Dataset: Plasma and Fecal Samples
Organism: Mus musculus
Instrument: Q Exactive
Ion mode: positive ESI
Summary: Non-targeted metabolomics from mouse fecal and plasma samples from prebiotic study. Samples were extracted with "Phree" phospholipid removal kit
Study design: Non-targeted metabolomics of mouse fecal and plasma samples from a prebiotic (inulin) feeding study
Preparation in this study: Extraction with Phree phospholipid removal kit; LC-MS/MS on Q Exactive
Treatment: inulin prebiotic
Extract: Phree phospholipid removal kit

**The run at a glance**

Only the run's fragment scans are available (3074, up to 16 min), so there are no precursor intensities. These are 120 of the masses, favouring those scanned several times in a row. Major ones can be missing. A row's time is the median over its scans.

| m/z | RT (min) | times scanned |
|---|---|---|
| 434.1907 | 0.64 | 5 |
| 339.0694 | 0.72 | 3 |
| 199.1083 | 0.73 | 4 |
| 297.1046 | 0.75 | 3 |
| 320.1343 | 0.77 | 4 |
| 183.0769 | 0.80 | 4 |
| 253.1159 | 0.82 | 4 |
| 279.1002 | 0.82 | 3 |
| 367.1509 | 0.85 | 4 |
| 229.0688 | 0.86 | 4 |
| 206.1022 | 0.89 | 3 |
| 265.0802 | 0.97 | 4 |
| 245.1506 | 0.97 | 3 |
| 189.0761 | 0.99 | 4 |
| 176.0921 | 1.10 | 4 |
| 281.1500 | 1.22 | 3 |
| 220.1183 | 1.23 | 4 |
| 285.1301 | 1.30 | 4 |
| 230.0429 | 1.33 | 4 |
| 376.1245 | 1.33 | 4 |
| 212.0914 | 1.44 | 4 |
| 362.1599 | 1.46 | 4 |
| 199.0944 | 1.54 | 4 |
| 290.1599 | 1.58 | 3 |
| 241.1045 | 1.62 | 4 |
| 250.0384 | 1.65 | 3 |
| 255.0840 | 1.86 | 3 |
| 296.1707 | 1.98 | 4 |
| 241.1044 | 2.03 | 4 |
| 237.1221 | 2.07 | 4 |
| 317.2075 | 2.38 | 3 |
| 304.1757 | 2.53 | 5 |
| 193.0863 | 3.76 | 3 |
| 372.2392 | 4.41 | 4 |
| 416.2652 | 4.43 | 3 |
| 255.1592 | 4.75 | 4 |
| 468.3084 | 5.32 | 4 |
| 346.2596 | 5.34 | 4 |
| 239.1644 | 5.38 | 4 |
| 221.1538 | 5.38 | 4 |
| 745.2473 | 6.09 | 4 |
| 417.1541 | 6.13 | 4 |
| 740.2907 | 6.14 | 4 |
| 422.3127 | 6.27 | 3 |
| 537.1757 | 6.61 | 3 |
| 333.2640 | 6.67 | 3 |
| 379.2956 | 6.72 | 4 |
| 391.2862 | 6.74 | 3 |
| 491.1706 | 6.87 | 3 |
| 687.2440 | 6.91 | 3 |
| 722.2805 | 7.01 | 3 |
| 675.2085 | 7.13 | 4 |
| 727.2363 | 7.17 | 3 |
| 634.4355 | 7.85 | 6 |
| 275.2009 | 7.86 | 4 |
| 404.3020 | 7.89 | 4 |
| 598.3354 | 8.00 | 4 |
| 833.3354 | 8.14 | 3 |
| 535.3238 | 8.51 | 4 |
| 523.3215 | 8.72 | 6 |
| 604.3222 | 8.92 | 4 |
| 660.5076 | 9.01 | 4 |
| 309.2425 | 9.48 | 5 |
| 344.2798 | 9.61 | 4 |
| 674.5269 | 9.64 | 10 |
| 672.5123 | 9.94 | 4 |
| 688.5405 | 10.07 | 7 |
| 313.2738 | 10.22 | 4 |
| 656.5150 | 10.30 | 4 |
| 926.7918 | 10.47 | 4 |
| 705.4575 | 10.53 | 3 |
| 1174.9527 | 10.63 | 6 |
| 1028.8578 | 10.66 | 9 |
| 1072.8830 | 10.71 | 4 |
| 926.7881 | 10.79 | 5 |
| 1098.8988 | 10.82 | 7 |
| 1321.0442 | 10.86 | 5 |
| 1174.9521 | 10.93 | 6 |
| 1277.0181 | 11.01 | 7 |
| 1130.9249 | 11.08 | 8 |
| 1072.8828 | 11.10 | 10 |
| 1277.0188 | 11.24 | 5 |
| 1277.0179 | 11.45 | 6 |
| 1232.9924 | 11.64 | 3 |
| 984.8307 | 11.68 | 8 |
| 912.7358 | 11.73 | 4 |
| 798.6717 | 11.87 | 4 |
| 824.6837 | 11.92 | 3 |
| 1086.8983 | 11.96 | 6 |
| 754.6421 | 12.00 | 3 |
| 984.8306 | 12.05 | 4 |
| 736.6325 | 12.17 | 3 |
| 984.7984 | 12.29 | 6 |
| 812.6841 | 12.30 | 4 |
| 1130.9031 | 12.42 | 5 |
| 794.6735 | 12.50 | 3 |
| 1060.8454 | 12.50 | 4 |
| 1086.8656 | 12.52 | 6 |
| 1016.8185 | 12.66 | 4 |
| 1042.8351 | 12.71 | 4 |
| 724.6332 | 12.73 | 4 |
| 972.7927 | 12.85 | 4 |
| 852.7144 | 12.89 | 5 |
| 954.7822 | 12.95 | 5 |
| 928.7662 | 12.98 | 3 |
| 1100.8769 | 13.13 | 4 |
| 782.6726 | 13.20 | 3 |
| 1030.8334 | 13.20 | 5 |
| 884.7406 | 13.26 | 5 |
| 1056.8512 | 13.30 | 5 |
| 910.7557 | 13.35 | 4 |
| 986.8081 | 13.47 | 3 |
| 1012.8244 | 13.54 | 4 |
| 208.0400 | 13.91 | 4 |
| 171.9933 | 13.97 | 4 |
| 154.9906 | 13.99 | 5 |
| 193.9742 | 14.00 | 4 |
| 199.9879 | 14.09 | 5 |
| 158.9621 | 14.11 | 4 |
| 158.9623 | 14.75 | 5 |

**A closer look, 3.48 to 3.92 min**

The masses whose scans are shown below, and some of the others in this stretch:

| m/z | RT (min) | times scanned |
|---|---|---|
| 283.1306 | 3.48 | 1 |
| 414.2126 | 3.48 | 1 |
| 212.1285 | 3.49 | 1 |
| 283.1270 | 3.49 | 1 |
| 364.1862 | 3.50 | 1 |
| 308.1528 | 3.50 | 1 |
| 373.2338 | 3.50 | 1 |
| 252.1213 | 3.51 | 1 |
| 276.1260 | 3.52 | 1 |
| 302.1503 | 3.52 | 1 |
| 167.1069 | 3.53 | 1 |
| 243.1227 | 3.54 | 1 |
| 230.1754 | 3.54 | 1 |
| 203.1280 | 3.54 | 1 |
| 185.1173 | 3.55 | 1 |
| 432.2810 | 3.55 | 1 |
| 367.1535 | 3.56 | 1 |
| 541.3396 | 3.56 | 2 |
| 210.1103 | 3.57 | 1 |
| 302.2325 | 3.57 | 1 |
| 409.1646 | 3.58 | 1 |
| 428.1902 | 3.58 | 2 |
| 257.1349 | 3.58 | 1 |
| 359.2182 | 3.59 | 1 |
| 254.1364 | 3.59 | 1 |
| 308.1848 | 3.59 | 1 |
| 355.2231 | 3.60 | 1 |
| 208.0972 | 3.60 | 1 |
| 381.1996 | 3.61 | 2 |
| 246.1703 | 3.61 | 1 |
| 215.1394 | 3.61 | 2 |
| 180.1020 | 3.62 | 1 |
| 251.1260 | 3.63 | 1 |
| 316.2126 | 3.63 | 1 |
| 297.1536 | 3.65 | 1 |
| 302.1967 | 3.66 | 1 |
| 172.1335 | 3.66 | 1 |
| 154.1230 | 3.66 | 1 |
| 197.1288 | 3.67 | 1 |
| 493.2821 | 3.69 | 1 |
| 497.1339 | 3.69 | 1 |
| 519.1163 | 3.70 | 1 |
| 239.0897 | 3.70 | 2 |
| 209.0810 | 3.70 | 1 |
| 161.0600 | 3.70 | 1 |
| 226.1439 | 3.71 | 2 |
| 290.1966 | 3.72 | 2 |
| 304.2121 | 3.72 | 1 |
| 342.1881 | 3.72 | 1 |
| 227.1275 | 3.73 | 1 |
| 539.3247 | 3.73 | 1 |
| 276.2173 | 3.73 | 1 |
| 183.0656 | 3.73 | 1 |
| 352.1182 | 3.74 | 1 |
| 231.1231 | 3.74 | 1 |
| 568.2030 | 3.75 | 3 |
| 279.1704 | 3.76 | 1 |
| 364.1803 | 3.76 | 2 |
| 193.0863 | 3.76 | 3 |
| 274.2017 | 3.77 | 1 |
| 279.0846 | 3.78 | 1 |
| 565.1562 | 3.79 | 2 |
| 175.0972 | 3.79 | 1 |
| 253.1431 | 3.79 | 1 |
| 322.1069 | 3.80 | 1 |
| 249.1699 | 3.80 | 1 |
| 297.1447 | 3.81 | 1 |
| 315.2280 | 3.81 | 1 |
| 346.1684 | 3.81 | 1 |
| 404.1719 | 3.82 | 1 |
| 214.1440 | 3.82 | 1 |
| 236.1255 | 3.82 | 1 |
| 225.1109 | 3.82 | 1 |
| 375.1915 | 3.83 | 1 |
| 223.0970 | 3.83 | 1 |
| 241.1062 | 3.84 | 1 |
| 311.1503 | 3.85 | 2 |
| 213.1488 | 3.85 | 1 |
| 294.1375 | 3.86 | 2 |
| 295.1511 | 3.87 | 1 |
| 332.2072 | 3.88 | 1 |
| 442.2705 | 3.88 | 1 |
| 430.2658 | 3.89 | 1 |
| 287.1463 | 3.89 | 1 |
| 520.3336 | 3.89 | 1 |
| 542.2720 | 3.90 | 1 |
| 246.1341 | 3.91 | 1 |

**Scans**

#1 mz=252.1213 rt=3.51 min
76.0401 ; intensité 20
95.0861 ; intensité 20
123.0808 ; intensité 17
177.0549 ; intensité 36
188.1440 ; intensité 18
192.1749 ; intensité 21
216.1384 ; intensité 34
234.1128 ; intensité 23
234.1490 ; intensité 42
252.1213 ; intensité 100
Ion formula C11H19NNaO4+; adduct and structure open. This ion alone may not settle the call.

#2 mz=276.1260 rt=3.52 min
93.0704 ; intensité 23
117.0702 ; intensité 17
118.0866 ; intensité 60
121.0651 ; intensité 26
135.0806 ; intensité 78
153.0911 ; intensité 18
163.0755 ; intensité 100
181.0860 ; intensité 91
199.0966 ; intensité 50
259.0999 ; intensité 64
Ion formula C12H22NO4S+; adduct and structure open. Estimated probability 0.99.
Peaks: 93.0704 C7H9+; 117.0702 C9H9+; 121.0651 C8H9O+; 135.0806 C9H11O+; 153.0911 C9H13O2+; 163.0755 C10H11O2+; 181.0860 C10H13O3+; 199.0966 C10H15O4+ (C2H7NS lost); 259.0999 C12H19O4S+ (NH3 lost)

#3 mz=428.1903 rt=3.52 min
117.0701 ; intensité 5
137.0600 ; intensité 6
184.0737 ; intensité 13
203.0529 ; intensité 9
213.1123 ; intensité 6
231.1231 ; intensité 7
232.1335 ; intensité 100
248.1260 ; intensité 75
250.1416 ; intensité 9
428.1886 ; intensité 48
Likely formula C18H31NO9 ([M+Na]+, ion C18H31NNaO9+). A better scan would help confirm this. Estimated probability 0.83.
Peaks: 117.0701 C9H9+; 137.0600 C8H9O2+; 203.0529 C6H12NaO6+; 213.1123 C11H17O4+; 231.1231 C11H19O5+; 232.1335 C14H18NO2+; 248.1260 C12H19NNaO3+; 250.1416 C12H21NNaO3+; 428.1886 precursor

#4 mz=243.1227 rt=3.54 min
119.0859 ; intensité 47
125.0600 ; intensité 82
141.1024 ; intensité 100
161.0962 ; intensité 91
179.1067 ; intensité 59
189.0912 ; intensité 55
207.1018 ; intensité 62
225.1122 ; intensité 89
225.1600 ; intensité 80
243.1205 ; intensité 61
Mass differences fit H2O to 225.1122, 2 H2O to 207.1018, 3 H2O to 189.0912, CH2O2 + H2O to 179.1067. Low-mass fragments fit 125.0600 C7H9O2+, 119.0859 C9H11+.

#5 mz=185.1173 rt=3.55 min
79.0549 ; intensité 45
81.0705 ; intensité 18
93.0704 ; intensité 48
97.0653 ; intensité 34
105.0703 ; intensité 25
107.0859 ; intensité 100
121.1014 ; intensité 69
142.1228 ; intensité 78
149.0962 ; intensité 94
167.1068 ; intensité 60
Likely formula C10H16O3 ([M+H]+, ion C10H17O3+). Estimated probability 0.90.
Peaks: 79.0549 C6H7+; 81.0705 C6H9+; 93.0704 C7H9+ (C3H8O3 lost); 97.0653 C6H9O+ (C4H8O2 lost); 105.0703 C8H9+; 107.0859 C8H11+ (C2H6O3 lost); 121.1014 C9H13+ (CH2O2 + H2O lost); 149.0962 C10H13O+ (2 H2O lost); 167.1068 C10H15O2+ (H2O lost)
Candidates for C10H16O3 [M+H]+, with the chance of each: 3-isopropenyl-6-oxoheptanoic acid, C=C(C)C(CCC(C)=O)CC(=O)O (0.16); CC(=O)CCCCC1CCC(=O)O1 (in silico) (0.08); none of these (0.76)

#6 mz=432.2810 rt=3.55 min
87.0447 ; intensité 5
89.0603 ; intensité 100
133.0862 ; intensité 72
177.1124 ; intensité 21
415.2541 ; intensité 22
[M+NH4]+ of C18H38O10, probably Nonaethylene glycol, OCCOCCOCCOCCOCCOCCOCCOCCOCCO. Estimated probability 0.88. Likely class: Organooxygen compounds.
Peaks: 87.0447 C4H7O2+; 89.0603 C4H9O2+; 133.0862 C6H13O3+; 177.1124 C8H17O4+; 415.2541 C18H39O10+ (NH3 lost)
Candidates for C18H38O10 [M+NH4]+, with the chance of each: Nonaethylene glycol, OCCOCCOCCOCCOCCOCCOCCOCCOCCO (0.88); none of these (0.12)

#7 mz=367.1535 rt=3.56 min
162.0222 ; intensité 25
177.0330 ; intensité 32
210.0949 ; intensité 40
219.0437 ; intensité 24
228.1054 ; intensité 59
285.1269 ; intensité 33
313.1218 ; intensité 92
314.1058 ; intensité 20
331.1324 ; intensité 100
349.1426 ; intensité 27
Tentative formulas, best first: C14H27N2O7S+, score 0.79. Top candidate: [M+H]+ of C14H26N2O7S. Assuming C14H27N2O7S+: fragments: 349.1426 C14H25N2O6S+, 331.1324 C14H23N2O5S+, 314.1058 C14H20NO5S+, 313.1218 C14H21N2O4S+, 285.1269 C13H21N2O3S+, 228.1054 C11H18NO2S+, 219.0437 C7H11N2O4S+, 210.0949 C11H16NOS+, 162.0222 C5H8NO3S+. Mass differences fit H2O to 349.1426, 2 H2O to 331.1324, 3 H2O to 313.1218.

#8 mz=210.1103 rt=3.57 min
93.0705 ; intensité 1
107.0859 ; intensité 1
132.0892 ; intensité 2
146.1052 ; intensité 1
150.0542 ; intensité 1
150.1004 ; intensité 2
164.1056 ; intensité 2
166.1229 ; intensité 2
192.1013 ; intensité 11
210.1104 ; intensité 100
Ion formula C9H17NNaO3+; adduct and structure open. This ion alone may not settle the call.

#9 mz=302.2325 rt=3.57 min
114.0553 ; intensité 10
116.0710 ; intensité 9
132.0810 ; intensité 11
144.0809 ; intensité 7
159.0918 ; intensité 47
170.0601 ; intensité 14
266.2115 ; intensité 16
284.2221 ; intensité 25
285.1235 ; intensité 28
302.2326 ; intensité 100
Likely formula C16H31NO4 ([M+H]+, ion C16H32NO4+). Estimated probability 0.82.
Peaks: 114.0553 C5H8NO2+; 116.0710 C5H10NO2+; 132.0810 C9H10N+; 144.0809 C10H10N+; 266.2115 C16H28NO2+ (2 H2O lost); 284.2221 C16H30NO3+ (H2O lost); 302.2326 precursor

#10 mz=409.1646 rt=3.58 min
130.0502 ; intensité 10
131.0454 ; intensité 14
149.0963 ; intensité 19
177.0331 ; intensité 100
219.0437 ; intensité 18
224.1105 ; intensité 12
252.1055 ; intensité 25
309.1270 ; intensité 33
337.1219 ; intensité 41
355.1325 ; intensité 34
Tentative formulas, best first: C16H29N2O8S+, score 0.80. Top candidate: [M+H]+ of C16H28N2O8S. Assuming C16H29N2O8S+: assigned product ions: 355.1325 C16H23N2O5S+, 337.1219 C16H21N2O4S+, 309.1270 C15H21N2O3S+, 252.1055 C13H18NO2S+, 224.1105 C12H18NOS+, 149.0963 C10H13O+, 131.0454 C4H7N2O3+, 130.0502 C5H8NO3+. Mass differences fit 3 H2O to 355.1325.

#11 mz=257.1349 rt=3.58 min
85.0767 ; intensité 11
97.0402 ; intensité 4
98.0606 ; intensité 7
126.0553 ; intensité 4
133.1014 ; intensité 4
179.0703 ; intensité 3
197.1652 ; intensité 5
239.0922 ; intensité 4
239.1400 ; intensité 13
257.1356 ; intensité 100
Low-mass fragments fit 133.1014 C10H13+.

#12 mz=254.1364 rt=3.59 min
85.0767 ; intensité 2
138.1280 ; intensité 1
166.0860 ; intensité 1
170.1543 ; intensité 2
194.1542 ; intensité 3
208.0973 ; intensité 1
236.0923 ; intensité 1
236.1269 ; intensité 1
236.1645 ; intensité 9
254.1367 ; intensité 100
Ion formula C11H21NNaO4+; adduct and structure open. This ion alone may not settle the call.

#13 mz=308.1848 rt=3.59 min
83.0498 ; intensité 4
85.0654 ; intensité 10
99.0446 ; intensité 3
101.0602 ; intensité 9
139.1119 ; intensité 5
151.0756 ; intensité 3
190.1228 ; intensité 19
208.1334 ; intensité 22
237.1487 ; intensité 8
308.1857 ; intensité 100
Best ion formula, uncertain: C17H26NO4+. A better scan would help confirm this. Estimated probability 0.70.
Peaks: 83.0498 C5H7O+; 85.0654 C5H9O+; 99.0446 C5H7O2+; 101.0602 C5H9O2+; 139.1119 C9H15O+; 151.0756 C9H11O2+; 190.1228 C12H16NO+; 208.1334 C12H18NO2+; 237.1487 C14H21O3+ (C3H5NO lost); 308.1857 precursor

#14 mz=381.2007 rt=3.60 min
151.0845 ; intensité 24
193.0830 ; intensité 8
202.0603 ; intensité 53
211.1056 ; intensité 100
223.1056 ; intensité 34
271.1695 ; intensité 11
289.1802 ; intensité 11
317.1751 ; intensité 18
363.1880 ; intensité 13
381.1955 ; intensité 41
Likely formula C17H30N2O6 ([M+Na]+, ion C17H30N2NaO6+). Estimated probability 0.89. Likely class: Carboxylic acids and derivatives. This ion alone may not settle the call.
Peaks: 151.0845 C6H12N2NaO+; 211.1056 C8H16N2NaO3+; 223.1056 C9H16N2NaO3+

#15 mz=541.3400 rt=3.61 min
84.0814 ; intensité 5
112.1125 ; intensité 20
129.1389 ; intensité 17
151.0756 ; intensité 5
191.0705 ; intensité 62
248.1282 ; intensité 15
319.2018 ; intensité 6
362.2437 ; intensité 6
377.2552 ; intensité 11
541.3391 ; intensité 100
Likely formula C30H44N4O5 ([M+H]+, ion C30H45N4O5+). Estimated probability 0.90.
Peaks: 84.0814 C5H10N+; 112.1125 C7H14N+; 129.1389 C7H17N2+; 151.0756 C9H11O2+; 191.0705 C11H11O3+; 248.1282 C14H18NO3+; 319.2018 C18H27N2O3+; 362.2437 C20H32N3O3+; 377.2552 C20H33N4O3+; 541.3391 precursor

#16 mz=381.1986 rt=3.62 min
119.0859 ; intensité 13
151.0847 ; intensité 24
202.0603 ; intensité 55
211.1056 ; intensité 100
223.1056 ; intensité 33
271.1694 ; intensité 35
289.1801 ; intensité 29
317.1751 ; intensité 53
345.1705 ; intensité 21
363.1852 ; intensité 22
Low-mass fragments fit 119.0859 C9H11+.

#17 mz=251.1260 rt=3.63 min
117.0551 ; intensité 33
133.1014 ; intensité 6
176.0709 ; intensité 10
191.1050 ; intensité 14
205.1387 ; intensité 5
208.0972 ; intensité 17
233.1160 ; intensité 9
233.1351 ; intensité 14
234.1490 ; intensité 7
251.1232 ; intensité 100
Mass differences fit H2O to 233.1160, C2H4O2 to 191.1050. Low-mass fragments fit 117.0551 C5H9O3+.

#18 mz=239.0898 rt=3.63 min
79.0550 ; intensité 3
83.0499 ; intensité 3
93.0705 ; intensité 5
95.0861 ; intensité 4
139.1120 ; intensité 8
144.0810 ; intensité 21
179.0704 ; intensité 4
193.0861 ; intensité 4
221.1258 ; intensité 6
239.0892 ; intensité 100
Low-mass fragments fit 144.0810 C10H10N+, 95.0861 C7H11+, 93.0705 C7H9+, 83.0499 C5H7O+, 79.0550 C6H7+.

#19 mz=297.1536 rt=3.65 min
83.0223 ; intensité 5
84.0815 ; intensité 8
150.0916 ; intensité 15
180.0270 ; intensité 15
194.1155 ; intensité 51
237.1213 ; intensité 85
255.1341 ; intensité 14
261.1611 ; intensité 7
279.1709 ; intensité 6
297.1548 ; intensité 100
Low-mass fragments fit 84.0815 C5H10N+.

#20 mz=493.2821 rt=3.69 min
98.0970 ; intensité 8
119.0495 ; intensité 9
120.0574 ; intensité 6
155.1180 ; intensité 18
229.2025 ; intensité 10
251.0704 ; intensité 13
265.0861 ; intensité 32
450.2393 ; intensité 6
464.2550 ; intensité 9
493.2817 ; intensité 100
Tentatively O=C1C2c3cc(ccc3OC2c2ccc(O)cc2)C2CC(O)=NCCCN1CCCCNCCCN2 or a related isomer (C28H36N4O4, [M+H]+). Estimated probability 0.52. Likely class: 2-arylbenzofuran flavonoids.
Peaks: 98.0970 C6H12N+; 119.0495 C8H7O+; 120.0574 C8H8O+•; 155.1180 C8H15N2O+; 229.2025 C11H25N4O+; 251.0704 C16H11O3+; 265.0861 C17H13O3+; 450.2393 C26H32N3O4+ (C2H5N lost); 464.2550 C27H34N3O4+ (CH3N lost); 493.2817 precursor
Candidates for C28H36N4O4 [M+H]+, with the chance of each: O=C1C2c3cc(ccc3OC2c2ccc(O)cc2)C2CC(O)=NCCCN1CCCCNCCCN2 (0.35); O=C1CC2NCCCNCCCCN(CCCN1)C(=O)C=Cc1ccc(O)c(c1)Oc1ccc2cc1 (0.12); O=C1CC2NCCCNCCCCN(CCCN1)C(=O)C1c3c(cccc32)OC1c1ccc(O)cc1 (0.11); O=C1CC2NCCCCNCCCN(CCCN1)C(=O)C1c3cc2ccc3OC1c1ccc(O)cc1 (0.06); none of these (0.36)

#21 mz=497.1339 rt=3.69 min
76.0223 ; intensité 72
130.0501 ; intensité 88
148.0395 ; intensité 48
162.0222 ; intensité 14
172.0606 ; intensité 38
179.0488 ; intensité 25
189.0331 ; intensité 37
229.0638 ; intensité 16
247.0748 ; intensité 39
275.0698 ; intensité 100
Likely formula C20H24N4O9S ([M+H]+, ion C20H25N4O9S+). Estimated probability 0.80. Likely class: Carboxylic acids and derivatives.
Peaks: 76.0223 C2H6NS+; 130.0501 C5H8NO3+; 148.0395 C8H6NO2+; 162.0222 C5H8NO3S+; 172.0606 C7H10NO4+

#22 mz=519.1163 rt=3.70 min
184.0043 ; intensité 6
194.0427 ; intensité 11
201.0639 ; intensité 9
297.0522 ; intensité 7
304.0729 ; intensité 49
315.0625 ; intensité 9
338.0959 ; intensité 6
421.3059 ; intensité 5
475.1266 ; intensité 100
Appears at about the same time as scan 21, and together they fit one molecule, C20H24N4O9S, as [M+H]+ there and [M+Na]+ here. So this ion is probably C20H24N4NaO9S+.
Peaks: 194.0427 C7H9NNaO4+; 201.0639 C9H10N2NaO2+; 475.1266 C19H24N4NaO7S+ (CO2 lost)

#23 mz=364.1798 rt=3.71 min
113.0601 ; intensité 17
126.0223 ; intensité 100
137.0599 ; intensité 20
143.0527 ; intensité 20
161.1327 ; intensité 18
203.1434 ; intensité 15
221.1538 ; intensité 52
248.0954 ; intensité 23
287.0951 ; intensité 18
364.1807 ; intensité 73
Best ion formula, uncertain: C16H30NO6S+. This ion alone may not settle the call. Estimated probability 0.60.
Peaks: 113.0601 C6H9O2+; 126.0223 C2H8NO3S+; 137.0599 C8H9O2+; 143.0527 C7H11OS+; 161.1327 C12H17+; 203.1434 C14H19O+; 221.1538 C14H21O2+; 248.0954 C10H18NO4S+; 287.0951 C13H19O5S+; 364.1807 precursor

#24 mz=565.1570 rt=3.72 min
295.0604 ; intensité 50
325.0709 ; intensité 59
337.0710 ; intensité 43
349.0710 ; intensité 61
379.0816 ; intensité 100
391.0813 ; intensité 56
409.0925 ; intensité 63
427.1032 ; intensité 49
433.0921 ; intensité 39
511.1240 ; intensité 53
Ion formula C26H29O14+; adduct and structure open. Estimated probability 1.00. Likely class: Flavonoids.
Peaks: 295.0604 C17H11O5+; 325.0709 C18H13O6+; 337.0710 C19H13O6+; 427.1032 C22H19O9+; 433.0921 C24H17O8+; 511.1240 C26H23O11+ (3 H2O lost)

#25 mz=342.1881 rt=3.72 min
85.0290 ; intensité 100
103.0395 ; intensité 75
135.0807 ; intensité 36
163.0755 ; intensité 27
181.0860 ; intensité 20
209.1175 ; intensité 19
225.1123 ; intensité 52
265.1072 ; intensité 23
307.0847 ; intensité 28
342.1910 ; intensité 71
Low-mass fragments fit 135.0807 C9H11O+, 103.0395 C4H7O3+, 85.0290 C4H5O2+.

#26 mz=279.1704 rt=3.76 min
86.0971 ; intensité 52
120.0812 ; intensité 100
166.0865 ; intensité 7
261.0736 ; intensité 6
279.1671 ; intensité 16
Tentatively H-Phe-Leu-OH, CC(C)CC(NC(=O)C(N)Cc1ccccc1)C(=O)O or a related isomer (C15H22N2O3, [M+H]+). Estimated probability 0.54. Likely class: Carboxylic acids and derivatives.
Peaks: 86.0971 C5H12N+; 120.0812 C8H10N+; 166.0865 C9H12NO2+

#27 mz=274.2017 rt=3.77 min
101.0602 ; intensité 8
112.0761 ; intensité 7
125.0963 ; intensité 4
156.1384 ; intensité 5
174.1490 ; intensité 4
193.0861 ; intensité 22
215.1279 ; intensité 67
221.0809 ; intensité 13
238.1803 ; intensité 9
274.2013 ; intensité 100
Best ion formula, uncertain: C14H28NO4+. Estimated probability 0.63.
Peaks: 101.0602 C5H9O2+; 112.0761 C6H10NO+; 125.0963 C8H13O+; 156.1384 C9H18NO+; 174.1490 C9H20NO2+; 215.1279 C11H19O4+ (C3H9N lost); 238.1803 C14H24NO2+ (2 H2O lost); 274.2013 precursor

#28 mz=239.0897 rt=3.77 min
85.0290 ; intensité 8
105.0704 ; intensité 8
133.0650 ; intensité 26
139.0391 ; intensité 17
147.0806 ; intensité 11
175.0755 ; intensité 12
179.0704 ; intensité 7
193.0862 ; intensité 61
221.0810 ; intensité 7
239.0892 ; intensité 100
Best ion formula, uncertain: C10H16NaO5+. This ion alone may not settle the call.

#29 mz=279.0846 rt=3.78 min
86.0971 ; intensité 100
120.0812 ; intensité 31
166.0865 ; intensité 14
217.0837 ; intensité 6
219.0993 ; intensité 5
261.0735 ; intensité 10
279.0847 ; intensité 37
Tentative formulas, best first: C10H19N2O3S2+, score 0.31. Low-mass fragments fit 120.0812 C8H10N+, 86.0971 C5H12N+.

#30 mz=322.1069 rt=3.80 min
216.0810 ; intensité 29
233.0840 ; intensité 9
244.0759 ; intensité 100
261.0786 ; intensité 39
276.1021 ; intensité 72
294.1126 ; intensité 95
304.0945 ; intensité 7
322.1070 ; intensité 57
Tentative formulas, best first: C19H16NO4+, score 0.69; C11H20N3O6S+, score 0.30. Top candidate: [M+H]+ of C19H15NO4. Assuming C19H16NO4+: assigned product ions: 294.1126 C18H16NO3+, 276.1021 C18H14NO2+, 244.0759 C17H10NO+, 216.0810 C16H10N+. Mass differences fit CO to 294.1126, CH2O2 to 276.1021.

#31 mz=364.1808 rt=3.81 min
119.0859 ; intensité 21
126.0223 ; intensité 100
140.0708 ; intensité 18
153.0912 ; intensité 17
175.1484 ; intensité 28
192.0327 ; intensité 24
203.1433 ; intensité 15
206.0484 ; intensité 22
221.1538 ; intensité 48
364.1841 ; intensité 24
Tentative formulas, best first: C16H30NO6S+, score 0.24. Low-mass fragments fit 119.0859 C9H11+.

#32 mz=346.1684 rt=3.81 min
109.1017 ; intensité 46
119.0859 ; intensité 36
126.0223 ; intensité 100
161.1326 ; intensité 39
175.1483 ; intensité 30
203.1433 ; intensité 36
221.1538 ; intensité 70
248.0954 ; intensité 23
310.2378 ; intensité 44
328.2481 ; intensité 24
A weak lead: FA 14:3;O amide of taurine, C16H27NO5S, [M+H]+. Estimated probability 0.80.
Peaks: 109.1017 C8H13+; 119.0859 C9H11+; 126.0223 C2H8NO3S+; 161.1326 C12H17+; 175.1483 C13H19+; 203.1433 C14H19O+; 221.1538 C14H21O2+; 248.0954 C10H18NO4S+ (C6H10O lost)

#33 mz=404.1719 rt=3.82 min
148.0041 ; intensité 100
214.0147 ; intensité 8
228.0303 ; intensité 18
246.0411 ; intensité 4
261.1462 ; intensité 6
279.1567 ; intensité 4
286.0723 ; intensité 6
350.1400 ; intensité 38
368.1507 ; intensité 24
Tentative formulas, best first: C16H31NNaO7S+, score 0.18. Mass differences fit 2 H2O to 368.1507, 3 H2O to 350.1400.

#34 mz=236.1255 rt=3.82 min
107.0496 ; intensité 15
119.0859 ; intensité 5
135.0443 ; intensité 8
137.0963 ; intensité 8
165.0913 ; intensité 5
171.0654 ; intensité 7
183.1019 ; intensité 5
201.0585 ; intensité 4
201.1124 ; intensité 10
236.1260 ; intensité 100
Ion formula C11H19NNaO3+; adduct and structure open. This ion alone may not settle the call. Estimated probability 0.97.
Peaks: 107.0496 C7H7O+; 119.0859 C9H11+; 135.0443 C8H7O2+; 137.0963 C9H13O+ (C2H6NNaO2 lost); 165.0913 C10H13O2+; 183.1019 C10H15O3+ (CH4NNa lost); 236.1260 precursor

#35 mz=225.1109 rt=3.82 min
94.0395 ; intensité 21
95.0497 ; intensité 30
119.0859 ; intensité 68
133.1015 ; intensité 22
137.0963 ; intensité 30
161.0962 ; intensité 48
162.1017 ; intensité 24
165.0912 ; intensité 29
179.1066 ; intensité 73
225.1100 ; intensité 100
Mass differences fit CH2O2 to 179.1066, CH2O2 + H2O to 161.0962. Low-mass fragments fit 133.1015 C10H13+, 119.0859 C9H11+, 95.0497 C6H7O+, 94.0395 C4H4N3+.

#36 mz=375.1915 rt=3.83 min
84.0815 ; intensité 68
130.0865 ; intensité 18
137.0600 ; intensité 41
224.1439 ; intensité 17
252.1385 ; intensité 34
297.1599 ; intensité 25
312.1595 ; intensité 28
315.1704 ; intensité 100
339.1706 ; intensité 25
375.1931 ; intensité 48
Likely formula C20H26N2O5 ([M+H]+, ion C20H27N2O5+). Estimated probability 0.87.
Peaks: 84.0815 C5H10N+; 130.0865 C6H12NO2+; 137.0600 C8H9O2+; 224.1439 C16H18N+; 252.1385 C17H18NO+; 297.1599 C18H21N2O2+ (C2H6O3 lost); 312.1595 C19H22NO3+ (CH5NO2 lost); 315.1704 C18H23N2O3+ (C2H4O2 lost); 339.1706 C20H23N2O3+ (2 H2O lost); 375.1931 precursor

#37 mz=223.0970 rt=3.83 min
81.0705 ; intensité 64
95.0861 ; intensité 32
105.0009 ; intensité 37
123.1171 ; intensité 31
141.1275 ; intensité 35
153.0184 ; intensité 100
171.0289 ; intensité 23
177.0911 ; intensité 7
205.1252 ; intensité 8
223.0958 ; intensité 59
Likely formula C12H14O4 ([M+H]+, ion C12H15O4+). Estimated probability 0.73.
Peaks: 81.0705 C6H9+; 95.0861 C7H11+; 123.1171 C9H15+ (C3O4 lost); 153.0184 C7H5O4+ (C5H10 lost); 177.0911 C11H13O2+ (CH2O2 lost); 223.0958 precursor

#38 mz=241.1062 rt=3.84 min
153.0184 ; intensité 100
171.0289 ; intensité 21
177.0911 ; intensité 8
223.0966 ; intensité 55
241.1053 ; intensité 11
Likely formula C12H16O5 ([M+H]+, ion C12H17O5+). Estimated probability 0.98.
Peaks: 153.0184 C7H5O4+ (C5H12O lost); 171.0289 C7H7O5+ (C5H10 lost); 177.0911 C11H13O2+ (CH2O2 + H2O lost); 223.0966 C12H15O4+ (H2O lost); 241.1053 precursor

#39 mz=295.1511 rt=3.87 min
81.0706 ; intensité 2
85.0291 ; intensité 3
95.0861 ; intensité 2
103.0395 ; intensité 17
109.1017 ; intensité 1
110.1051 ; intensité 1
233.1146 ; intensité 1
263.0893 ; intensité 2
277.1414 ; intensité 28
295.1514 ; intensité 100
Tentative formulas, best first: C11H23N2O7+, score 0.72; C14H24NaO5+, score 0.09. Top candidate: [M+H]+ of C11H22N2O7. Assuming C11H23N2O7+: assigned ions: 277.1414 C11H21N2O6+, 233.1146 C9H17N2O5+, 109.1017 C8H13+, 103.0395 C4H7O3+, 95.0861 C7H11+, 85.0291 C4H5O2+, 81.0706 C6H9+. Mass differences fit H2O to 277.1414.

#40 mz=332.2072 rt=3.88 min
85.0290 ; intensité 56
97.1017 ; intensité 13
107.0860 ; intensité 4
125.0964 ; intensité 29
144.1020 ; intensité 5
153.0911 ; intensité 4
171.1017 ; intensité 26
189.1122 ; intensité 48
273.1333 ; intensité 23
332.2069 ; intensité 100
Lipid: CAR 9:1;O2 (C16H29NO6, [M+H]+).
Peaks: 85.0290 C4H5O2+; 97.1017 C7H13+; 107.0860 C8H11+; 125.0964 C8H13O+; 144.1020 C7H14NO2+; 153.0911 C9H13O2+; 171.1017 C9H15O3+; 189.1122 C9H17O4+; 273.1333 C13H21O6+ (C3H9N lost); 332.2069 precursor

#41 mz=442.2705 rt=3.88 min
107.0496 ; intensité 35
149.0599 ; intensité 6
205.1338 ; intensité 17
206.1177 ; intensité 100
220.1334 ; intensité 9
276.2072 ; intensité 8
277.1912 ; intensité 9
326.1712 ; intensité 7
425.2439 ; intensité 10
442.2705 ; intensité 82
Likely formula C25H35N3O4 ([M+H]+, ion C25H36N3O4+). Estimated probability 0.94. Likely class: Phenols.
Peaks: 107.0496 C7H7O+; 149.0599 C9H9O2+; 205.1338 C12H17N2O+; 206.1177 C12H16NO2+; 220.1334 C13H18NO2+; 276.2072 C16H26N3O+; 277.1912 C16H25N2O2+; 425.2439 C25H33N2O4+ (NH3 lost); 442.2705 precursor
Candidates for C25H35N3O4 [M+H]+, with the chance of each: NCCCCN(CCCNC(=O)CCc1ccc(O)cc1)C(=O)CCc1ccc(O)cc1 (in silico) (0.16); O=C(CCc1ccc(O)cc1)NCCCCNCCCNC(=O)CCc1ccc(O)cc1 (in silico) (0.06); none of these (0.78)

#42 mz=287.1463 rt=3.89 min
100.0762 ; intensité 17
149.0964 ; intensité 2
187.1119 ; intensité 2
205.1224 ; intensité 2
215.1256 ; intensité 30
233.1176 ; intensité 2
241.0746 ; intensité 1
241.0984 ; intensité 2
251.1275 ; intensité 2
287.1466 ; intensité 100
Low-mass fragments fit 149.0964 C10H13O+.

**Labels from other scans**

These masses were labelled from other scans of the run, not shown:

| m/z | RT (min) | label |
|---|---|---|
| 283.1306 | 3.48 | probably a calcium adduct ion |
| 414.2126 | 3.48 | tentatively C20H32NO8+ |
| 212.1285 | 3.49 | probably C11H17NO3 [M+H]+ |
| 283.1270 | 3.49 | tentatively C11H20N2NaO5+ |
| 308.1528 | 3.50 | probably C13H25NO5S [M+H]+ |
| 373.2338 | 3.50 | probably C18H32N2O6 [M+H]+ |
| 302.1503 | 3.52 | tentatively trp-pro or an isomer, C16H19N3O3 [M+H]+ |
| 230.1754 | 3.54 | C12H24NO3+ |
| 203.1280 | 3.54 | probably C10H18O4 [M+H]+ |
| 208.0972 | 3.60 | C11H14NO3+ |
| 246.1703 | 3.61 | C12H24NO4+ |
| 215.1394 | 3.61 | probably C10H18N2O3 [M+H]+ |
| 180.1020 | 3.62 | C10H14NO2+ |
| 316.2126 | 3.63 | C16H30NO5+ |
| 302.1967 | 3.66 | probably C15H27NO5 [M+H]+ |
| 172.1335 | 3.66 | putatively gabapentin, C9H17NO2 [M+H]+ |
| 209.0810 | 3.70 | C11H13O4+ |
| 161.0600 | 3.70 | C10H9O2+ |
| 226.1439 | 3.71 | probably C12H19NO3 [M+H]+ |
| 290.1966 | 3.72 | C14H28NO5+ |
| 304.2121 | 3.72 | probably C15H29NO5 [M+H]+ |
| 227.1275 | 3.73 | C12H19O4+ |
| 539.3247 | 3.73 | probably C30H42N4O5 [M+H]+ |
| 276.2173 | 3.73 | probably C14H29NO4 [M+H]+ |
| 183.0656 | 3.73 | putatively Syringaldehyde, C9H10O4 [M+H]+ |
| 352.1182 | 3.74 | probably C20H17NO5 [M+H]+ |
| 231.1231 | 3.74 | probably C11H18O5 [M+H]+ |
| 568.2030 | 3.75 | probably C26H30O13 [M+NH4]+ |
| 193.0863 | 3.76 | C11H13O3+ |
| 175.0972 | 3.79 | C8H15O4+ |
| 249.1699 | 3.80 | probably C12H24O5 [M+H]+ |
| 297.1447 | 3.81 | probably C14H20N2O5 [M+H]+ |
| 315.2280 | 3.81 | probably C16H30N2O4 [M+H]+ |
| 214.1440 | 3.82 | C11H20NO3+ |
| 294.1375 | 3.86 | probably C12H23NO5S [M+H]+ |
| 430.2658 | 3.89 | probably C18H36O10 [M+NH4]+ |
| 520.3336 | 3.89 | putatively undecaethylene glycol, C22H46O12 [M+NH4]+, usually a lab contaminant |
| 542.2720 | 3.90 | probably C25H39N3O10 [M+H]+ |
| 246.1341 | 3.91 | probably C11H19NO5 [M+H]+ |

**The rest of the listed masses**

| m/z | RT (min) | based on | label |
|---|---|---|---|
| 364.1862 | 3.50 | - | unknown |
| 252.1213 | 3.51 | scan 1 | probably C11H19NNaO4+ |
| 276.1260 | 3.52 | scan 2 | C12H22NO4S+ |
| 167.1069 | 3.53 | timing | probably [M+H-2H2O]+ of the molecule that gives 203.1280 (C10H18O4) |
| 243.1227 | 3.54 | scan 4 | unknown |
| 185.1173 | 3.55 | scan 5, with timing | probably [M+H-H2O]+ of the molecule that gives 203.1280 (C10H18O4) |
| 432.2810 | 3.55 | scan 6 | likely Nonaethylene glycol, C18H38O10 [M+NH4]+, usually a lab contaminant |
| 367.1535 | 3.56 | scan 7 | unknown |
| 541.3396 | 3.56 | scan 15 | probably C30H44N4O5 [M+H]+ |
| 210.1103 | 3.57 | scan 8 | probably C9H17NNaO3+ |
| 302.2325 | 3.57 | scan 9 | probably C16H31NO4 [M+H]+ |
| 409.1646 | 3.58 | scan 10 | unknown |
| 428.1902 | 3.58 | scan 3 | probably C18H31NO9 [M+Na]+ |
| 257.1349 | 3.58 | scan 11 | unknown |
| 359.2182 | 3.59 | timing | probably [M+H]+ of the molecule that gives 381.1996 (C17H30N2O6) |
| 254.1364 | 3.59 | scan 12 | probably C11H21NNaO4+ |
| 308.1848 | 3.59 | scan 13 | tentatively C17H26NO4+ |
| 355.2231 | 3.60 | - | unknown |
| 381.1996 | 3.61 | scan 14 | probably C17H30N2O6 [M+Na]+ |
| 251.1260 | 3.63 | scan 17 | unknown |
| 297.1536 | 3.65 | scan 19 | unknown |
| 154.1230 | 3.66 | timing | probably [M+H-H2O]+ of the molecule that gives 172.1335 (putatively gabapentin) |
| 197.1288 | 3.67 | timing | probably [M+H-H2O]+ of the molecule that gives 215.1394 (C10H18N2O3) |
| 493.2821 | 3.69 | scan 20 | tentatively O=C1C2c3cc(ccc3OC2c2ccc(O)cc2)C2CC(O)=NCCCN1CCCCNCCCN2 or an isomer, C28H36N4O4 [M+H]+ |
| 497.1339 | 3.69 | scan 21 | probably C20H24N4O9S [M+H]+ |
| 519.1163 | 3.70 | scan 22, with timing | probably [M+Na]+ of the molecule that gives 497.1339 (C20H24N4O9S) |
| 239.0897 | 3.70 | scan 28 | tentatively C10H16NaO5+ |
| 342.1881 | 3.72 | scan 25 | unknown |
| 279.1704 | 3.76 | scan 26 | tentatively H-Phe-Leu-OH or an isomer, C15H22N2O3 [M+H]+ |
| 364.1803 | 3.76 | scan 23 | tentatively C16H30NO6S+ |
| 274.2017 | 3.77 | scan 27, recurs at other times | tentatively C14H28NO4+ (perhaps background, or a peak's tail) |
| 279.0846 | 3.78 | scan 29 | unknown |
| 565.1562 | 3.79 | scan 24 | C26H29O14+ |
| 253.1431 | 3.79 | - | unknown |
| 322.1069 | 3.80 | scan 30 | unknown |
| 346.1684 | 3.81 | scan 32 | tentatively FA 14:3;O amide of taurine, C16H27NO5S [M+H]+ |
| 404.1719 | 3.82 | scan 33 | unknown |
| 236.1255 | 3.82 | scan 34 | probably C11H19NNaO3+ |
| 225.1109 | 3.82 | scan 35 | unknown |
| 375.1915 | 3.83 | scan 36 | probably C20H26N2O5 [M+H]+ |
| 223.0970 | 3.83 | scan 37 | probably C12H14O4 [M+H]+ |
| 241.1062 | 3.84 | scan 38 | probably C12H16O5 [M+H]+ |
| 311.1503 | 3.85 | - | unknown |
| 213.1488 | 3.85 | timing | probably [M+H-2H2O]+ of the molecule that gives 249.1699 (C12H24O5) |
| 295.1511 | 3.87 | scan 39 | unknown |
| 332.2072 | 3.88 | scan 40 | CAR 9:1;O2, C16H29NO6 [M+H]+ |
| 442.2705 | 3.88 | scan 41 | probably C25H35N3O4 [M+H]+ |
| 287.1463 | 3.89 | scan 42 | unknown |

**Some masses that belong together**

- At 3.54 min, 3 masses probably come from one molecule, C10H18O4: 203.1280 [M+H]+, 185.1173 [M+H-H2O]+ and 167.1069 [M+H-2H2O]+.
- At 3.61 min, 2 masses probably come from one molecule, C17H30N2O6: 381.1996 [M+Na]+ and 359.2182 [M+H]+.
- At 3.61 min, 2 masses probably come from one molecule, C10H18N2O3: 215.1394 [M+H]+ and 197.1288 [M+H-H2O]+.
- At 3.66 min, 2 masses probably come from one molecule, putatively gabapentin (C9H17NO2): 172.1335 [M+H]+ and 154.1230 [M+H-H2O]+.
- At 3.69 min, 2 masses probably come from one molecule, C20H24N4O9S: 497.1339 [M+H]+ and 519.1163 [M+Na]+.
- At 3.80 min, 2 masses probably come from one molecule, C12H24O5: 249.1699 [M+H]+ and 213.1488 [M+H-2H2O]+.